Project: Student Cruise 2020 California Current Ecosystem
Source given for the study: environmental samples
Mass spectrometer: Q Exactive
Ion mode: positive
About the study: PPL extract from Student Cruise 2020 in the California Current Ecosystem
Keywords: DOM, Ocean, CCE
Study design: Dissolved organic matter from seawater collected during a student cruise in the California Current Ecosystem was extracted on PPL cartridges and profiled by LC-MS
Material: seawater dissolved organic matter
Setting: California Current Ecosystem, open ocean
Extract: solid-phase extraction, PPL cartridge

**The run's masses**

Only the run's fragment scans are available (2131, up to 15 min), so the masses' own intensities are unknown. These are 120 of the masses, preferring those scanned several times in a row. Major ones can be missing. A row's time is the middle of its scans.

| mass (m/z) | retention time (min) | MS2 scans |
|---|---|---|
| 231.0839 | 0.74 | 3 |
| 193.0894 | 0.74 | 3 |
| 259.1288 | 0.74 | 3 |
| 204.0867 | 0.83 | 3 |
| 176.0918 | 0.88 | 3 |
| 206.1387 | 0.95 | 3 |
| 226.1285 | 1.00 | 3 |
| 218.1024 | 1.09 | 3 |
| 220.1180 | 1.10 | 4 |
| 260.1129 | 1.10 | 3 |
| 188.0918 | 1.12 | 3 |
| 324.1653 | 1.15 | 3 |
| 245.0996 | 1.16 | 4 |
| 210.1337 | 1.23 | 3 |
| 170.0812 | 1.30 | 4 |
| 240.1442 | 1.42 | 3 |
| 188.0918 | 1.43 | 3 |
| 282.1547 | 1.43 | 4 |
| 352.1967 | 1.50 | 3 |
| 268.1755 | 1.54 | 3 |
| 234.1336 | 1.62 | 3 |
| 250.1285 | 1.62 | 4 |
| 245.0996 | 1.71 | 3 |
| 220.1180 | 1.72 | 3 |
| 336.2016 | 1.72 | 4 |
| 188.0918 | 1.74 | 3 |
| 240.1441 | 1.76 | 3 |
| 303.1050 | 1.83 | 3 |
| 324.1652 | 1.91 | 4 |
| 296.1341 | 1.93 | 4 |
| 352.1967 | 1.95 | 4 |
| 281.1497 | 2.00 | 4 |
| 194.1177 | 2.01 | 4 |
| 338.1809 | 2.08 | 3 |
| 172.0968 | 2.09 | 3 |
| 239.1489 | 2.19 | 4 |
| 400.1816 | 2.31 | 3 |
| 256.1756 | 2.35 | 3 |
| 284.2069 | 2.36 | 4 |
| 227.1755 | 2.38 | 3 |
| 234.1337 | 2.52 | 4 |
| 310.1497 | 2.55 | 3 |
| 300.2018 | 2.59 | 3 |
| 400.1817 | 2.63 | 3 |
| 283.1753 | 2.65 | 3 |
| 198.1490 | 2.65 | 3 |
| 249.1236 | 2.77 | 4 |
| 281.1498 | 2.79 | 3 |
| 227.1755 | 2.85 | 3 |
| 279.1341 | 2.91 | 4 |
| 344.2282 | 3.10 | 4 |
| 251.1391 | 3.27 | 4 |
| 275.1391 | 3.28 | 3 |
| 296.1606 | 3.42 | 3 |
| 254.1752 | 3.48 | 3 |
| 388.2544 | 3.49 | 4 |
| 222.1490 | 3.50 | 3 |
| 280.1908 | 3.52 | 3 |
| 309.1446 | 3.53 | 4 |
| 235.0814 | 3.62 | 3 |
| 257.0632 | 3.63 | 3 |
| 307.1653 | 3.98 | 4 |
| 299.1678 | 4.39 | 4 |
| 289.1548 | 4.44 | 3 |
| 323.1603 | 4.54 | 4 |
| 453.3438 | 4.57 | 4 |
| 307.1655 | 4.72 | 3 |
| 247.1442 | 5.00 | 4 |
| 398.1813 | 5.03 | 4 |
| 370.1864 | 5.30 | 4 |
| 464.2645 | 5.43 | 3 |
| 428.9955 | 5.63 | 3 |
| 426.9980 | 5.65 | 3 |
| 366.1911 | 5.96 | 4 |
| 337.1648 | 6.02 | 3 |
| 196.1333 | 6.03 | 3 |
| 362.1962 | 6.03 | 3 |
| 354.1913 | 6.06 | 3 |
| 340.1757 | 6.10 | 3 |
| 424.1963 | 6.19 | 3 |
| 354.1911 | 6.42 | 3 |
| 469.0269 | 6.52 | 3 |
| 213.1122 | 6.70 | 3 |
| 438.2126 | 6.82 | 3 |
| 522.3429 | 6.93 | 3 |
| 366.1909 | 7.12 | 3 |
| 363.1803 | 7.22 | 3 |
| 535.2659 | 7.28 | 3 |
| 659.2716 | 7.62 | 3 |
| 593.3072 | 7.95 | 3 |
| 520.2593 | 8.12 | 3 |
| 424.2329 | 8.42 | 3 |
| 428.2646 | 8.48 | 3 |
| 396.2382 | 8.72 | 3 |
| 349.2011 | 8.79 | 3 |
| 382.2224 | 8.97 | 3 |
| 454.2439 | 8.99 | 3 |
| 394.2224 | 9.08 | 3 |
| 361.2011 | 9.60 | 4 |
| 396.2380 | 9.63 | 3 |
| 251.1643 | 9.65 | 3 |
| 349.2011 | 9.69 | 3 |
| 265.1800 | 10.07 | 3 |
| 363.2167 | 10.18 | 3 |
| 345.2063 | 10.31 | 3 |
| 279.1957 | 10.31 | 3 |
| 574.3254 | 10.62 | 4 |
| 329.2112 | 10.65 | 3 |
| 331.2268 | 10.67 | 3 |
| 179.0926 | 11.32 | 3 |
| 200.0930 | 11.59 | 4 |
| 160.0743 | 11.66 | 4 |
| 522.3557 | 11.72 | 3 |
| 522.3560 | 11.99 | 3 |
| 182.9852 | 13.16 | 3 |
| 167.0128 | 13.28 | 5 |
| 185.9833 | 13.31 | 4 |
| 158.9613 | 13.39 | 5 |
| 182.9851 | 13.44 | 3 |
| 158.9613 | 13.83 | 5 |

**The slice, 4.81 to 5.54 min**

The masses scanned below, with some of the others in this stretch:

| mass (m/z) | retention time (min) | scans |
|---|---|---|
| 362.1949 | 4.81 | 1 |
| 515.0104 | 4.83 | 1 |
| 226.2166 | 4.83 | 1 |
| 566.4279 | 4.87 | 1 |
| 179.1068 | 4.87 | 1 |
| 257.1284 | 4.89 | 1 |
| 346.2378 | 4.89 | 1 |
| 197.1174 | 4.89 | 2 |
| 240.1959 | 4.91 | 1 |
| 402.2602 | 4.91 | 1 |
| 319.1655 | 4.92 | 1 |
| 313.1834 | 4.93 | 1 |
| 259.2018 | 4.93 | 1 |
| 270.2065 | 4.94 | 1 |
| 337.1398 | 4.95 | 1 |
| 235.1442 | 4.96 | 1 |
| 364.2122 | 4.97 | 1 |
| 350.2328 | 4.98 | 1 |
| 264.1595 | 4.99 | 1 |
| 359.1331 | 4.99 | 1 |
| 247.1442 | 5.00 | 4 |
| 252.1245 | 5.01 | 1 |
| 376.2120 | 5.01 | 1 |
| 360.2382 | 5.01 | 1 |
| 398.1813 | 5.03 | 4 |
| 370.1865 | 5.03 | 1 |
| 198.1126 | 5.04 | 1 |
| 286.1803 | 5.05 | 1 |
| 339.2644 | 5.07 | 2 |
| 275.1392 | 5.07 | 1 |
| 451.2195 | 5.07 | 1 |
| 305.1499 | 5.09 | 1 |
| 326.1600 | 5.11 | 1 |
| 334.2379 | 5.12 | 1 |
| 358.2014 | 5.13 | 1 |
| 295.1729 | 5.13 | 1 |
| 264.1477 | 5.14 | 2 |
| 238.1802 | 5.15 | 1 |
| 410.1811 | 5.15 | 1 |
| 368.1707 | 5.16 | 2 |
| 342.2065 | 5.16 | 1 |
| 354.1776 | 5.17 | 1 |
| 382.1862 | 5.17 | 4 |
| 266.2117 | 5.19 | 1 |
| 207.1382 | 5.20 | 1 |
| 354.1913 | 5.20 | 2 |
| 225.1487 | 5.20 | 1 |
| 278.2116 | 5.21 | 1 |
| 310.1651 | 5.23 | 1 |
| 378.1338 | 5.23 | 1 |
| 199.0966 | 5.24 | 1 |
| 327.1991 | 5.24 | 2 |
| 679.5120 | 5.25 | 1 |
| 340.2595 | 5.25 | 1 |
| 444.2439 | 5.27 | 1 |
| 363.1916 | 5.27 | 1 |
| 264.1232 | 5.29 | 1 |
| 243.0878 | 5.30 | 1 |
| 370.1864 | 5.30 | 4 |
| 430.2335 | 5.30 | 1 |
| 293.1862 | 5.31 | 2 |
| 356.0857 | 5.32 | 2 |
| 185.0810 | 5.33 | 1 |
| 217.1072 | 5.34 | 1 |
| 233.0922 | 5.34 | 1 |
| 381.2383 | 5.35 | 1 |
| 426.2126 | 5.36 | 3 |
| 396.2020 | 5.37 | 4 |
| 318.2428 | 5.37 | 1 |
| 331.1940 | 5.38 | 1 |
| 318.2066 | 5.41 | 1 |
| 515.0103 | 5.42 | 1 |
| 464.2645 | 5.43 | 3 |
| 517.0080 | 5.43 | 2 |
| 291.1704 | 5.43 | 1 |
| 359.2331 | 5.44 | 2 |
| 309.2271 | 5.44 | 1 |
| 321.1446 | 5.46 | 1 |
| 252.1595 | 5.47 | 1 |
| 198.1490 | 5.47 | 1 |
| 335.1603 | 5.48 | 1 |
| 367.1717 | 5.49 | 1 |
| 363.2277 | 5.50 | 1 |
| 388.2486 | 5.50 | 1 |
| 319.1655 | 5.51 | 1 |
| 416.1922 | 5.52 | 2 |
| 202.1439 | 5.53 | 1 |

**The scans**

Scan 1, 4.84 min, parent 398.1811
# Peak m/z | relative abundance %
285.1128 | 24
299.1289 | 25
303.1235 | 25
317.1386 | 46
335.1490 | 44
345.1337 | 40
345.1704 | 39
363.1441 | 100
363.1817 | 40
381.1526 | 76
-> Ion C19H28NO8+, likely [M+NH4]+ of C19H24O8; structure open. (p = 0.96).
Peak formulas, by exact mass: 285.1128 C17H17O4+; 299.1289 C18H19O4+; 303.1235 C17H19O5+; 317.1386 C18H21O5+; 345.1337 C19H21O6+ (loss of 2 H2O + NH3); 363.1441 C19H23O7+ (loss of H2O + NH3)

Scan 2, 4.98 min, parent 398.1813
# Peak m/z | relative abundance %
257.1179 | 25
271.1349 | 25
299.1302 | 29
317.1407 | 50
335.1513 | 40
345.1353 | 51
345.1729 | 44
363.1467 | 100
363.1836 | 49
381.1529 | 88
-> Ion C19H28NO8+, likely [M+NH4]+ of C19H24O8; structure open.

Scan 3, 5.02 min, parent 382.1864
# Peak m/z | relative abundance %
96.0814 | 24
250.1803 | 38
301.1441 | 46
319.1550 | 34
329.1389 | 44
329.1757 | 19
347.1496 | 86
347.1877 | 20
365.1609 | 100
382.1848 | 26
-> Composition C19H28NO7+; not identified further. (p = 1.00).
Peak formulas, by exact mass: 250.1803 C15H24NO2+; 301.1441 C18H21O4+; 319.1550 C18H23O5+ (loss of CH5NO2); 329.1389 C19H21O5+ (loss of 2 H2O + NH3); 347.1496 C19H23O6+ (loss of H2O + NH3); 365.1609 C19H25O7+ (loss of NH3); 382.1848 C19H28NO7+ (precursor)

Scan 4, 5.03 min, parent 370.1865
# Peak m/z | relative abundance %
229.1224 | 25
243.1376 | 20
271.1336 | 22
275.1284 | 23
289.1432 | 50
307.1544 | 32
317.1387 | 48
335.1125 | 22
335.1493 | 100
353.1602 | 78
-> Ion C18H28NO7+, likely [M+NH4]+ of C18H24O7; structure open. (p = 0.97).
Peak formulas, by exact mass: 229.1224 C15H17O2+; 271.1336 C17H19O3+; 275.1284 C16H19O4+; 307.1544 C17H23O5+ (loss of CH5NO2); 317.1387 C18H21O5+ (loss of 2 H2O + NH3); 335.1493 C18H23O6+ (loss of H2O + NH3); 353.1602 C18H25O7+ (loss of NH3)

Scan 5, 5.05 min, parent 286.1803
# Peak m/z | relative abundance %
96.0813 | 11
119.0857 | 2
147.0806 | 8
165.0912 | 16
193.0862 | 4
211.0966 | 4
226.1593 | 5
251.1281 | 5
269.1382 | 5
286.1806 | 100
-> Composition C18H24NO2+; not identified further. (p = 0.99).
Peak formulas, by exact mass: 96.0813 C6H10N+; 119.0857 C9H11+; 147.0806 C10H11O+; 165.0912 C10H13O2+; 226.1593 C16H20N+ (loss of C2H4O2); 286.1806 C18H24NO2+ (precursor)

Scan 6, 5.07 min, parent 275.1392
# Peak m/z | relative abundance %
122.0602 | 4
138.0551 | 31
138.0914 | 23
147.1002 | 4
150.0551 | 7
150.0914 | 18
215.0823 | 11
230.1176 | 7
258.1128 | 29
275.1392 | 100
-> Composition C15H19N2O3+; not identified further. (p = 0.99).
Peak formulas, by exact mass: 122.0602 C7H8NO+; 138.0551 C7H8NO2+; 138.0914 C8H12NO+; 150.0551 C8H8NO2+; 150.0914 C9H12NO+; 215.0823 C12H11N2O2+ (loss of C3H8O); 230.1176 C14H16NO2+ (loss of CH3NO); 258.1128 C15H16NO3+ (loss of NH3); 275.1392 C15H19N2O3+ (precursor)

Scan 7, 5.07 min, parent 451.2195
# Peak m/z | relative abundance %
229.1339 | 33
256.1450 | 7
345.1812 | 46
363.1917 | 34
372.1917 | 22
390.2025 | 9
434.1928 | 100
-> Tentative composition C21H31N4O7+. (p = 0.55).
Peak formulas, by exact mass: 229.1339 C14H17N2O+; 256.1450 C15H18N3O+; 345.1812 C19H25N2O4+; 363.1917 C19H27N2O5+ (loss of C2H4N2O2); 372.1917 C17H28N2O7+•; 390.2025 C20H28N3O5+ (loss of CH3NO2); 434.1928 C21H28N3O7+ (loss of NH3)

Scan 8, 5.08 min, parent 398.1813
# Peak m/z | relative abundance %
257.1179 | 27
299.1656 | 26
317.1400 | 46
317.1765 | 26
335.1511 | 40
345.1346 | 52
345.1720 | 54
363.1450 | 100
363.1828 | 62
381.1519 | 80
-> Ion C19H28NO8+, likely [M+NH4]+ of C19H24O8; structure open. (p = 0.97).
Peak formulas, by exact mass: 257.1179 C16H17O3+; 317.1400 C18H21O5+; 335.1511 C18H23O6+ (loss of CH5NO2); 345.1346 C19H21O6+ (loss of 2 H2O + NH3); 363.1450 C19H23O7+ (loss of H2O + NH3)

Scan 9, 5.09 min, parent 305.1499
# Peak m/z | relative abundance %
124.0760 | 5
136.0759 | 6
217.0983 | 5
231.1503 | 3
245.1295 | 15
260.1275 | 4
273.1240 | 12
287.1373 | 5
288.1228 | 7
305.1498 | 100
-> Ion C16H21N2O4+, likely [M+H]+ of C16H20N2O4; structure open. (p = 0.85).
Peak formulas, by exact mass: 124.0760 C7H10NO+; 136.0759 C8H10NO+; 217.0983 C12H13N2O2+ (loss of C4H8O2); 231.1503 C14H19N2O+ (loss of C2H2O3); 245.1295 C14H17N2O2+ (loss of C2H4O2); 273.1240 C15H17N2O3+ (loss of CH4O); 305.1498 C16H21N2O4+ (precursor)

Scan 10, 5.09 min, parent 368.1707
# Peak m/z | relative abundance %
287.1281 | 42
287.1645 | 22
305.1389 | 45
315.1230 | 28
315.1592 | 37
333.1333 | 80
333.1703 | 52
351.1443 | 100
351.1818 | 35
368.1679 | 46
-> Ion C18H26NO7+, likely [M+NH4]+ of C18H22O7; structure open. (p = 0.96).
Peak formulas, by exact mass: 287.1281 C17H19O4+; 305.1389 C17H21O5+ (loss of CH5NO2); 315.1230 C18H19O5+ (loss of 2 H2O + NH3); 351.1443 C18H23O7+ (loss of NH3); 368.1679 C18H26NO7+ (precursor)

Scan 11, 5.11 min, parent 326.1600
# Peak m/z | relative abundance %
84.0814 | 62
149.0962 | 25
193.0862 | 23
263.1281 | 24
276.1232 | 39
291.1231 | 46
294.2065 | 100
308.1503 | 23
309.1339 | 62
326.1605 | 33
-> Composition C16H24NO6+; not identified further. (p = 1.00).
Peak formulas, by exact mass: 149.0962 C10H13O+; 193.0862 C11H13O3+; 263.1281 C15H19O4+ (loss of CH5NO2); 276.1232 C15H18NO4+; 291.1231 C16H19O5+ (loss of H2O + NH3); 308.1503 C16H22NO5+ (loss of H2O); 309.1339 C16H21O6+ (loss of NH3); 326.1605 C16H24NO6+ (precursor)

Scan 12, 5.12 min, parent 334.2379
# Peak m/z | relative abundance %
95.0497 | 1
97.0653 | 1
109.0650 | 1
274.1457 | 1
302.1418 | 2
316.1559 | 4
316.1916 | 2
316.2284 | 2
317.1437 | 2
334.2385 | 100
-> Tentative composition C20H32NO3+. (p = 0.87).
Peak formulas, by exact mass: 95.0497 C6H7O+; 97.0653 C6H9O+; 109.0650 C7H9O+; 316.2284 C20H30NO2+ (loss of H2O); 334.2385 C20H32NO3+ (precursor)

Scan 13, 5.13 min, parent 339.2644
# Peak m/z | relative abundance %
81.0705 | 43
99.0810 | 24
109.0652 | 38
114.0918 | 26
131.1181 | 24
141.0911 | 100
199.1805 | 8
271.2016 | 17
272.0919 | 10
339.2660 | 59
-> Tentative composition C19H35N2O3+. (p = 0.75).
Peak formulas, by exact mass: 81.0705 C6H9+; 99.0810 C6H11O+; 109.0652 C7H9O+; 114.0918 C6H12NO+; 131.1181 C6H15N2O+; 141.0911 C8H13O2+; 199.1805 C11H23N2O+; 339.2660 C19H35N2O3+ (precursor)

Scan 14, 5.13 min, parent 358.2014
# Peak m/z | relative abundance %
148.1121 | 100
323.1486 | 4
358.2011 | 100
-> Tentative composition C21H28NO4+. Another ion of the same compound would help confirm this. (p = 0.64).
Peak formulas, by exact mass: 148.1121 C10H14N+; 358.2011 C21H28NO4+ (precursor)

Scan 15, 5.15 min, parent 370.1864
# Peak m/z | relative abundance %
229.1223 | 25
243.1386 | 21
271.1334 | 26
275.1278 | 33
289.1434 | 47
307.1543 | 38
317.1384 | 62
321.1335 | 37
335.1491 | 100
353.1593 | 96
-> Ion C18H28NO7+, likely [M+NH4]+ of C18H24O7; structure open. (p = 0.94).
Peak formulas, by exact mass: 229.1223 C15H17O2+; 243.1386 C16H19O2+; 271.1334 C17H19O3+; 307.1543 C17H23O5+ (loss of CH5NO2); 321.1335 C17H21O6+; 335.1491 C18H23O6+ (loss of H2O + NH3)

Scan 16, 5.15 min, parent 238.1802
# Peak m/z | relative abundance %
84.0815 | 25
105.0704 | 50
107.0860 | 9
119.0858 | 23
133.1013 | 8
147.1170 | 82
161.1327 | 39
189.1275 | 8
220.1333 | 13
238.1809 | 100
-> Composition C14H24NO2+; not identified further. (p = 0.99).
Peak formulas, by exact mass: 84.0815 C5H10N+; 105.0704 C8H9+; 107.0860 C8H11+; 119.0858 C9H11+; 147.1170 C11H15+ (loss of C3H9NO2); 161.1327 C12H17+ (loss of C2H7NO2); 189.1275 C13H17O+; 238.1809 C14H24NO2+ (precursor)

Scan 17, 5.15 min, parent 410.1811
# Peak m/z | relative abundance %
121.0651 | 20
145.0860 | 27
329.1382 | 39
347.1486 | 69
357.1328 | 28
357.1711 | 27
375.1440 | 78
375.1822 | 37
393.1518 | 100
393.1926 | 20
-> Ion C20H28NO8+, likely [M+NH4]+ of C20H24O8; structure open. (p = 0.94).
Peak formulas, by exact mass: 121.0651 C8H9O+; 375.1440 C20H23O7+ (loss of H2O + NH3)

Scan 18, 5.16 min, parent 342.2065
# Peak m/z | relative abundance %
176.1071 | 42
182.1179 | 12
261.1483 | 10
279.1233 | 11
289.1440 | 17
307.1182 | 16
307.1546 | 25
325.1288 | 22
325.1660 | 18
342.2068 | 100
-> Tentative composition C21H28NO3+.

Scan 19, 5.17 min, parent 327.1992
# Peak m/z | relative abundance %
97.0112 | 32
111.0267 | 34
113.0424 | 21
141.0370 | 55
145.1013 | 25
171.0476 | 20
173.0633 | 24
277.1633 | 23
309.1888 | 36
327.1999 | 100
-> Composition C18H31O3S+; not identified further. (p = 0.95).
Peak formulas, by exact mass: 97.0112 C5H5S+; 111.0267 C6H7S+; 113.0424 C6H9S+; 141.0370 C7H9OS+; 171.0476 C8H11O2S+; 173.0633 C8H13O2S+; 277.1633 C17H25OS+; 309.1888 C18H29O2S+ (loss of H2O); 327.1999 C18H31O3S+ (precursor)

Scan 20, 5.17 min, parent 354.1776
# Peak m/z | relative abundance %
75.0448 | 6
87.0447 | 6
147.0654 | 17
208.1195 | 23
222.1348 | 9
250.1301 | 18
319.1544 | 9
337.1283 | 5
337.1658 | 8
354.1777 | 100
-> Mass differences fit C6H10O4 to 208.1195. By mass alone: 87.0447 C4H7O2+, 75.0448 C3H7O2+. No confident formula. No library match.

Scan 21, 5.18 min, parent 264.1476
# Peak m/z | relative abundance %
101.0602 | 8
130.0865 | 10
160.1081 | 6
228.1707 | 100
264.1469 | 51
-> Mass differences fit HCl to 228.1707. By mass alone: 160.1081 C6H14N3O2+, 130.0865 C6H12NO2+, 101.0602 C5H9O2+. Tentative formulas, best first: C11H23ClN3O2+, score 0.09. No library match.

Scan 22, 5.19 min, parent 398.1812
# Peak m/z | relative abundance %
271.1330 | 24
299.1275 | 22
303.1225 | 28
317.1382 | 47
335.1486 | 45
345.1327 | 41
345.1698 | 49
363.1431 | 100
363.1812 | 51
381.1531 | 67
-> Composition C19H28NO8+; not identified further. A better scan would help confirm this.

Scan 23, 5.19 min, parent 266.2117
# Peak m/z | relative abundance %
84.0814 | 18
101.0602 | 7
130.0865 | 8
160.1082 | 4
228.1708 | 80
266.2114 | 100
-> Tentative composition C16H28NO2+. The call may need more than this one scan.

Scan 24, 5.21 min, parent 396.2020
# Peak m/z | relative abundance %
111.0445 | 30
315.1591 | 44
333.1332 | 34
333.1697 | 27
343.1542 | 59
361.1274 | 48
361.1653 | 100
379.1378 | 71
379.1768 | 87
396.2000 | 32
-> Ion C20H30NO7+, likely [M+NH4]+ of C20H26O7; structure open. (p = 0.94).
Peak formulas, by exact mass: 111.0445 C6H7O2+; 343.1542 C20H23O5+ (loss of 2 H2O + NH3); 361.1653 C20H25O6+ (loss of H2O + NH3); 379.1768 C20H27O7+ (loss of NH3); 396.2000 C20H30NO7+ (precursor)

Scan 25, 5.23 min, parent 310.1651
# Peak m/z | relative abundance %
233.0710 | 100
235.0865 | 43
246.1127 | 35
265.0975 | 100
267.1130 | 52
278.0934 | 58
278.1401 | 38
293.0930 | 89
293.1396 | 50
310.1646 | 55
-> Tentative composition C16H24NO5+.

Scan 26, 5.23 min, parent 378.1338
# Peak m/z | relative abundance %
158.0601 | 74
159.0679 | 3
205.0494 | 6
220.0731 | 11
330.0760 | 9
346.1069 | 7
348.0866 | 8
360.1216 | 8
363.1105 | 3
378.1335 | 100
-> Ion C22H20NO5+, likely [M+H]+ of C22H19NO5; structure open. (p = 0.81).
Peak formulas, by exact mass: 158.0601 C10H8NO+; 205.0494 C11H9O4+; 220.0731 C12H12O4+•; 378.1335 C22H20NO5+ (precursor)

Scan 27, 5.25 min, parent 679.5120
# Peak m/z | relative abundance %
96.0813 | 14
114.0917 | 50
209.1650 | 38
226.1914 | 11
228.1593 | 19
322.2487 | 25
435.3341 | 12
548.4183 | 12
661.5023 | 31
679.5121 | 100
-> Tentative composition C36H67N6O6+. A better scan would help confirm this. (p = 0.88).
Peak formulas, by exact mass: 96.0813 C6H10N+; 114.0917 C6H12NO+; 209.1650 C12H21N2O+; 226.1914 C12H24N3O+; 322.2487 C16H30N6O+•; 435.3341 C24H43N4O3+; 548.4183 C30H54N5O4+; 661.5023 C36H65N6O5+ (loss of H2O); 679.5121 C36H67N6O6+ (precursor)

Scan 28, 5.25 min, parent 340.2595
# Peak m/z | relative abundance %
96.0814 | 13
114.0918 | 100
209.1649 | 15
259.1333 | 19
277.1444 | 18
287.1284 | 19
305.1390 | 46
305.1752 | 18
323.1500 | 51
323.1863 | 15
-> Tentative composition C18H34N3O3+. A better scan would help confirm this. Some main peaks are unassigned, so the spectrum may be mixed.

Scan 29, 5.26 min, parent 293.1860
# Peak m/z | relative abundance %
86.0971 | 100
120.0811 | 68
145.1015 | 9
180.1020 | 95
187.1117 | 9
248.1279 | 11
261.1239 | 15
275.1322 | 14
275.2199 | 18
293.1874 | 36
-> Tentatively COC(=O)C(Cc1ccccc1)NC(=O)C(N)CC(C)C or a related isomer (C16H24N2O3, [M+H]+). (p = 0.52). Class: Carboxylic acids and derivatives.
Structure candidates for C16H24N2O3 [M+H]+, most likely first: COC(=O)C(Cc1ccccc1)NC(=O)C(N)CC(C)C (0.39); something else (0.61)
Peak formulas, by exact mass: 86.0971 C5H12N+; 120.0811 C8H10N+; 180.1020 C10H14NO2+; 187.1117 C13H15O+; 293.1874 C16H25N2O3+ (precursor)

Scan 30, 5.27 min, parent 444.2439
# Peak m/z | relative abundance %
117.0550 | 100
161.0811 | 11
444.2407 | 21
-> Ion C18H38NO11+, likely [M+NH4]+ of C18H34O11; structure open. (p = 0.81). Class: Carboxylic acids and derivatives.
Structure candidates for C18H34O11 [M+NH4]+, most likely first: O=C(O)CCOCCOCCOCCOCCOCCOCCOCCC(=O)O (0.18); COC(=O)COCCOCCOCCOCCOCCOCCOCC(=O)OC (0.16); something else (0.66)
Peak formulas, by exact mass: 117.0550 C5H9O3+; 161.0811 C7H13O4+; 444.2407 C18H38NO11+ (precursor)

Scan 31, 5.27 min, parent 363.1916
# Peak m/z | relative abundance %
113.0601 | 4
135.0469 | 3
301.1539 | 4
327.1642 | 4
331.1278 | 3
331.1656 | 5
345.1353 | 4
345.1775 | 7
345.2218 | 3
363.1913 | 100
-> Reads as calcium adduct ion (CaC13H34NO6Na+). A better scan would help confirm this. (p = 0.58)

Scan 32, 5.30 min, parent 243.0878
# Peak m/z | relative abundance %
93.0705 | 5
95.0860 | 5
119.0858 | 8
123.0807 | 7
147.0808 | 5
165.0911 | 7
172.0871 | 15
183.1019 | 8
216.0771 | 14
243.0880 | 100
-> Likely lumichrome, Cc1cc2nc3[nH]c(=O)[nH]c(=O)c3nc2cc1C or a close isomer (C12H10N4O2, [M+H]+).

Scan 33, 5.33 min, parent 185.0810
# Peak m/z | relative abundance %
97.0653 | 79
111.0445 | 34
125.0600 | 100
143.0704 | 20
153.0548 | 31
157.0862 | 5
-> Composition C9H13O4+; not identified further. (p = 1.00).
Peak formulas, by exact mass: 97.0653 C6H9O+ (loss of C3H4O3); 111.0445 C6H7O2+ (loss of C3H6O2); 125.0600 C7H9O2+ (loss of C2H4O2); 143.0704 C7H11O3+ (loss of C2H2O); 153.0548 C8H9O3+ (loss of CH4O); 157.0862 C8H13O3+ (loss of CO)

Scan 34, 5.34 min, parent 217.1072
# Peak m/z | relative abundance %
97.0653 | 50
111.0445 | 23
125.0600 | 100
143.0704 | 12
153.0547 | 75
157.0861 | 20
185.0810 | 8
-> Ion C10H17O5+, likely [M+H]+ of C10H16O5; structure open. (p = 0.99).
Structure candidates for C10H16O5 [M+H]+, most likely first: dimethyl 4-oxooctanedioate, COC(=O)CCCC(=O)CCC(=O)OC (0.06); dimethyl 3-acetylhexanedioate, COC(=O)CCC(CC(=O)OC)C(C)=O (0.04); something else (0.90)
Peak formulas, by exact mass: 97.0653 C6H9O+; 111.0445 C6H7O2+; 125.0600 C7H9O2+ (loss of C3H8O3); 143.0704 C7H11O3+ (loss of C3H6O2); 153.0547 C8H9O3+; 157.0861 C8H13O3+ (loss of C2H4O2); 185.0810 C9H13O4+ (loss of CH4O)

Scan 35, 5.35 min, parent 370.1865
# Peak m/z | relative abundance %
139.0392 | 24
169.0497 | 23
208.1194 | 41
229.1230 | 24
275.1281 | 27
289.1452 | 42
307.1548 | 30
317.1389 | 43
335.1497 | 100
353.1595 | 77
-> Composition C18H28NO7+; not identified further. (p = 1.00).
Peak formulas, by exact mass: 139.0392 C7H7O3+; 169.0497 C8H9O4+; 208.1194 C8H18NO5+; 229.1230 C15H17O2+; 275.1281 C16H19O4+; 289.1452 C17H21O4+; 307.1548 C17H23O5+ (loss of CH5NO2); 317.1389 C18H21O5+ (loss of 2 H2O + NH3); 335.1497 C18H23O6+ (loss of H2O + NH3)

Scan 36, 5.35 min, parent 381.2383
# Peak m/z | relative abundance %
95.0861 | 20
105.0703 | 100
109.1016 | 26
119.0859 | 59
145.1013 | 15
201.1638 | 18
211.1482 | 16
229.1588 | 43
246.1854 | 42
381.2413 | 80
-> Ion C20H33N2O5+; neutral C20H32N2O5, RDBE 6; structure open.
Peak formulas, by exact mass: 95.0861 C7H11+; 105.0703 C8H9+; 109.1016 C8H13+; 119.0859 C9H11+; 201.1638 C15H21+; 229.1588 C16H21O+; 246.1854 C16H24NO+; 381.2413 C20H33N2O5+ (precursor)

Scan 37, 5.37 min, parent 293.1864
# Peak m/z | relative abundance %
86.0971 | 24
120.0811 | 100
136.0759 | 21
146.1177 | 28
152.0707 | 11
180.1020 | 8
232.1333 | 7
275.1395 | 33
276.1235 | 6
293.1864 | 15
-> Ion C16H25N2O3+, likely [M+H]+ of C16H24N2O3; structure open. (p = 0.93). Class: Carboxylic acids and derivatives.
Structure candidates for C16H24N2O3 [M+H]+, most likely first: COC(=O)C(CC(C)C)NC(=O)C(N)Cc1ccccc1 (0.19); COC(=O)C(Cc1ccccc1)NC(=O)C(N)CC(C)C (0.08); something else (0.73)
Peak formulas, by exact mass: 86.0971 C5H12N+; 120.0811 C8H10N+; 136.0759 C8H10NO+; 146.1177 C7H16NO2+; 152.0707 C8H10NO2+; 180.1020 C10H14NO2+; 232.1333 C14H18NO2+ (loss of C2H7NO); 293.1864 C16H25N2O3+ (precursor)

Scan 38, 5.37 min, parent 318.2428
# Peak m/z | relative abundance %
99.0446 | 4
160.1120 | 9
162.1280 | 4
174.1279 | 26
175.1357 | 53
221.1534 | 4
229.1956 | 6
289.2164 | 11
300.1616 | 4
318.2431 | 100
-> Composition C20H32NO2+; not identified further. (p = 0.96).
Peak formulas, by exact mass: 99.0446 C5H7O2+; 160.1120 C11H14N+; 162.1280 C11H16N+; 174.1279 C12H16N+; 175.1357 C12H17N+•; 229.1956 C17H25+ (loss of C3H7NO2); 289.2164 C19H29O2+ (loss of CH3N); 318.2431 C20H32NO2+ (precursor)

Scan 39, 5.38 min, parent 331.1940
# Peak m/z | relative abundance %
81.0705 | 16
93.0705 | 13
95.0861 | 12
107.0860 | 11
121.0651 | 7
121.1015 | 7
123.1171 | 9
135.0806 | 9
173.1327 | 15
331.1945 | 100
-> Level 4: C17H30O4S | [M+H]+.
Peak formulas, by exact mass: 81.0705 C6H9+; 93.0705 C7H9+; 95.0861 C7H11+; 107.0860 C8H11+; 121.0651 C8H9O+; 121.1015 C9H13+; 123.1171 C9H15+; 135.0806 C9H11O+; 173.1327 C13H17+; 331.1945 C17H31O4S+ (precursor)

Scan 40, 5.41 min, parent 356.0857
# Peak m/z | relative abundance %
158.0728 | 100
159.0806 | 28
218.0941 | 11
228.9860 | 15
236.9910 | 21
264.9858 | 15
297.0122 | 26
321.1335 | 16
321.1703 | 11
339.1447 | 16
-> Mass differences fit C3H9N to 297.0122. Tentative formulas, best first: C15H15N3NaO6+, score 0.08. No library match.

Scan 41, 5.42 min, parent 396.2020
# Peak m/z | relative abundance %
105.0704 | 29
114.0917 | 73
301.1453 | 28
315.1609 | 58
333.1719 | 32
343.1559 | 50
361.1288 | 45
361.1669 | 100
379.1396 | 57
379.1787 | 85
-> Composition C20H30NO7+; not identified further. (p = 1.00).
Peak formulas, by exact mass: 105.0704 C8H9+; 301.1453 C18H21O4+; 315.1609 C19H23O4+; 333.1719 C19H25O5+ (loss of CH5NO2); 343.1559 C20H23O5+ (loss of 2 H2O + NH3); 361.1669 C20H25O6+ (loss of H2O + NH3)

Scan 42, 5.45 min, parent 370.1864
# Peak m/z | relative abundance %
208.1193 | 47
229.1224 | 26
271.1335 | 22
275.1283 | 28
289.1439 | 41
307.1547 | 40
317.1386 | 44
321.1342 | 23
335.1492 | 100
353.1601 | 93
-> Composition C18H28NO7+; not identified further. (p = 1.00).
Peak formulas, by exact mass: 208.1193 C8H18NO5+; 229.1224 C15H17O2+; 271.1335 C17H19O3+; 275.1283 C16H19O4+; 289.1439 C17H21O4+; 307.1547 C17H23O5+ (loss of CH5NO2); 317.1386 C18H21O5+ (loss of 2 H2O + NH3); 321.1342 C17H21O6+; 335.1492 C18H23O6+ (loss of H2O + NH3); 353.1601 C18H25O7+ (loss of NH3)

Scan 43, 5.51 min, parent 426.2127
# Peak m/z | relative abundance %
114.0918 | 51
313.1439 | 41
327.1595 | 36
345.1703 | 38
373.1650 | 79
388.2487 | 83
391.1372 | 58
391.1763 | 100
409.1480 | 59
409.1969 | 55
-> Composition C21H32NO8+; not identified further. (p = 0.99).
Peak formulas, by exact mass: 313.1439 C19H21O4+; 327.1595 C20H23O4+; 345.1703 C20H25O5+; 373.1650 C21H25O6+ (loss of 2 H2O + NH3); 391.1763 C21H27O7+ (loss of H2O + NH3)

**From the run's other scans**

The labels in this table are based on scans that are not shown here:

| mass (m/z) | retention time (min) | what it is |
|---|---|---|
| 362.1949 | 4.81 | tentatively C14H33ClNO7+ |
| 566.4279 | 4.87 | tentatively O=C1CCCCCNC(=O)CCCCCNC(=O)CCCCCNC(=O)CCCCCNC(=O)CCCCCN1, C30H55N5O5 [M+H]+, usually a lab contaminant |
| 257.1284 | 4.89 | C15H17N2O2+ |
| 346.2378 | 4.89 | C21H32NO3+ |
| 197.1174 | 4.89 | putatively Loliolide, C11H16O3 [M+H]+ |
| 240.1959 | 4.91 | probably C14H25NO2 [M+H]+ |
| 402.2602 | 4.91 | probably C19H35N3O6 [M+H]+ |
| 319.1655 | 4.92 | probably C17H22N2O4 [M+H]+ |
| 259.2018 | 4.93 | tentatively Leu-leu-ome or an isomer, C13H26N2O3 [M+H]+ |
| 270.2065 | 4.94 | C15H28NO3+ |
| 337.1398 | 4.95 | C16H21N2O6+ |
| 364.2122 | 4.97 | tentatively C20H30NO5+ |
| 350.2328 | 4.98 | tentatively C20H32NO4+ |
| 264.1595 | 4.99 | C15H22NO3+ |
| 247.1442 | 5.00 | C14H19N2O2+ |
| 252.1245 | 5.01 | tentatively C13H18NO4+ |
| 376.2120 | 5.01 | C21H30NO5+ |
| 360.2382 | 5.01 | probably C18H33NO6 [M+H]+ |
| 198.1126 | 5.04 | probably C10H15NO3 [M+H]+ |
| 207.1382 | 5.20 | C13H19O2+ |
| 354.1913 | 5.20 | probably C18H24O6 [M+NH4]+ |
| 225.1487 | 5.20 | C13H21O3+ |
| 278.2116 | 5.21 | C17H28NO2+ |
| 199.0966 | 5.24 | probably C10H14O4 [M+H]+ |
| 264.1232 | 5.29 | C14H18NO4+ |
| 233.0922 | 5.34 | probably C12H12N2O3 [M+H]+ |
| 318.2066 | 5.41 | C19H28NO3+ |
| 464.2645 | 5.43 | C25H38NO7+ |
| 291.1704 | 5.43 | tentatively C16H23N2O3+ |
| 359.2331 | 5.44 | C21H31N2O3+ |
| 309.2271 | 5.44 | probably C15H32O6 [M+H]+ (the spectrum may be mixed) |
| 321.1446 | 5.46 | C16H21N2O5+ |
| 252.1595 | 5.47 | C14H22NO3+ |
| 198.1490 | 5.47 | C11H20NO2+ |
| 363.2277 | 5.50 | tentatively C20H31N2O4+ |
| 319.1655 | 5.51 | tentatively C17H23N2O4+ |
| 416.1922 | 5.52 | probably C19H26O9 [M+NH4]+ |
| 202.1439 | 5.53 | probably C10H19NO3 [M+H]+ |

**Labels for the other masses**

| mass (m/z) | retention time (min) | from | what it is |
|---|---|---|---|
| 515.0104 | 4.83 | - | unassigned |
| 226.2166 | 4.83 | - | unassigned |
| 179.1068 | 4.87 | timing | probably [M+H-H2O]+ of the molecule that gives 197.1174 (putatively Loliolide) |
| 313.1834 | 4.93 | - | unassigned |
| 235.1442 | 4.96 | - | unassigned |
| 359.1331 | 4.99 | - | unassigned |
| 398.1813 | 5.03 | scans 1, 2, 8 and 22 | probably C19H24O8 [M+NH4]+ |
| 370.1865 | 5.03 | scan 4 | probably C18H24O7 [M+NH4]+ |
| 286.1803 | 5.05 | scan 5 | C18H24NO2+ |
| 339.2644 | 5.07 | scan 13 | tentatively C19H35N2O3+ |
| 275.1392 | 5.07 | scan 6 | C15H19N2O3+ |
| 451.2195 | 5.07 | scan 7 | tentatively C21H31N4O7+ |
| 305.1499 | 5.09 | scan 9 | probably C16H20N2O4 [M+H]+ |
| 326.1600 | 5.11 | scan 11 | C16H24NO6+ |
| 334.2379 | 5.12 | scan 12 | tentatively C20H32NO3+ |
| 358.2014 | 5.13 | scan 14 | tentatively C21H28NO4+ |
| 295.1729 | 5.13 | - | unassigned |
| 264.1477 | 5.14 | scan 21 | unassigned |
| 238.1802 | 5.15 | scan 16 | C14H24NO2+ |
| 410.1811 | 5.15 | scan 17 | probably C20H24O8 [M+NH4]+ |
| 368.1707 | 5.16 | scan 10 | probably C18H22O7 [M+NH4]+ |
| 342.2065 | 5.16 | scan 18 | tentatively C21H28NO3+ |
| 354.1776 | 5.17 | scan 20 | unassigned |
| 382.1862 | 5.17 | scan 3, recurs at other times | C19H28NO7+ (perhaps background, or a peak's tail) |
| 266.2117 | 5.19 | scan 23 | tentatively C16H28NO2+ |
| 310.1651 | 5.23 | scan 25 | tentatively C16H24NO5+ |
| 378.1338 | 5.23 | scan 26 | probably C22H19NO5 [M+H]+ |
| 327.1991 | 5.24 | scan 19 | C18H31O3S+ |
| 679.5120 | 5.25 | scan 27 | tentatively C36H67N6O6+ |
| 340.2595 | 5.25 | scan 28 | tentatively C18H34N3O3+ (the spectrum may be mixed) |
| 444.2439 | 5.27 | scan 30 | probably C18H34O11 [M+NH4]+ |
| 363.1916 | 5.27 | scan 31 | probably a calcium adduct ion |
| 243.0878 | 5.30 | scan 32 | likely lumichrome or an isomer, C12H10N4O2 [M+H]+ |
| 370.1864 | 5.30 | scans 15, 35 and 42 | probably C18H24O7 [M+NH4]+ |
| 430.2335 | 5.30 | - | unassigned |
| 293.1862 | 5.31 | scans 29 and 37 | tentatively COC(=O)C(Cc1ccccc1)NC(=O)C(N)CC(C)C or an isomer, C16H24N2O3 [M+H]+ |
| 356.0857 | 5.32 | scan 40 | unassigned |
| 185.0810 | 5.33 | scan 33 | C9H13O4+ |
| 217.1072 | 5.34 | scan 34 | probably C10H16O5 [M+H]+ |
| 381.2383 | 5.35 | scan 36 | C20H33N2O5+ |
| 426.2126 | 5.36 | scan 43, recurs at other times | C21H32NO8+ (perhaps background, or a peak's tail) |
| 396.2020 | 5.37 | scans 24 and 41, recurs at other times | probably C20H26O7 [M+NH4]+ (perhaps background, or a peak's tail) |
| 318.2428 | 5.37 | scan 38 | C20H32NO2+ |
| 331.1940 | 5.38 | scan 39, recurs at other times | probably C17H30O4S [M+H]+ (perhaps background, or a peak's tail) |
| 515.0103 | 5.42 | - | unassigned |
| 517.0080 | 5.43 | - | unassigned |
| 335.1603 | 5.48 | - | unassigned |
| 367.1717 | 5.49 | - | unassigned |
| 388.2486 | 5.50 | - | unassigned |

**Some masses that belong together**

- At 4.89 min, 2 masses probably come from one molecule, putatively Loliolide (C11H16O3): 197.1174 [M+H]+ and 179.1068 [M+H-H2O]+.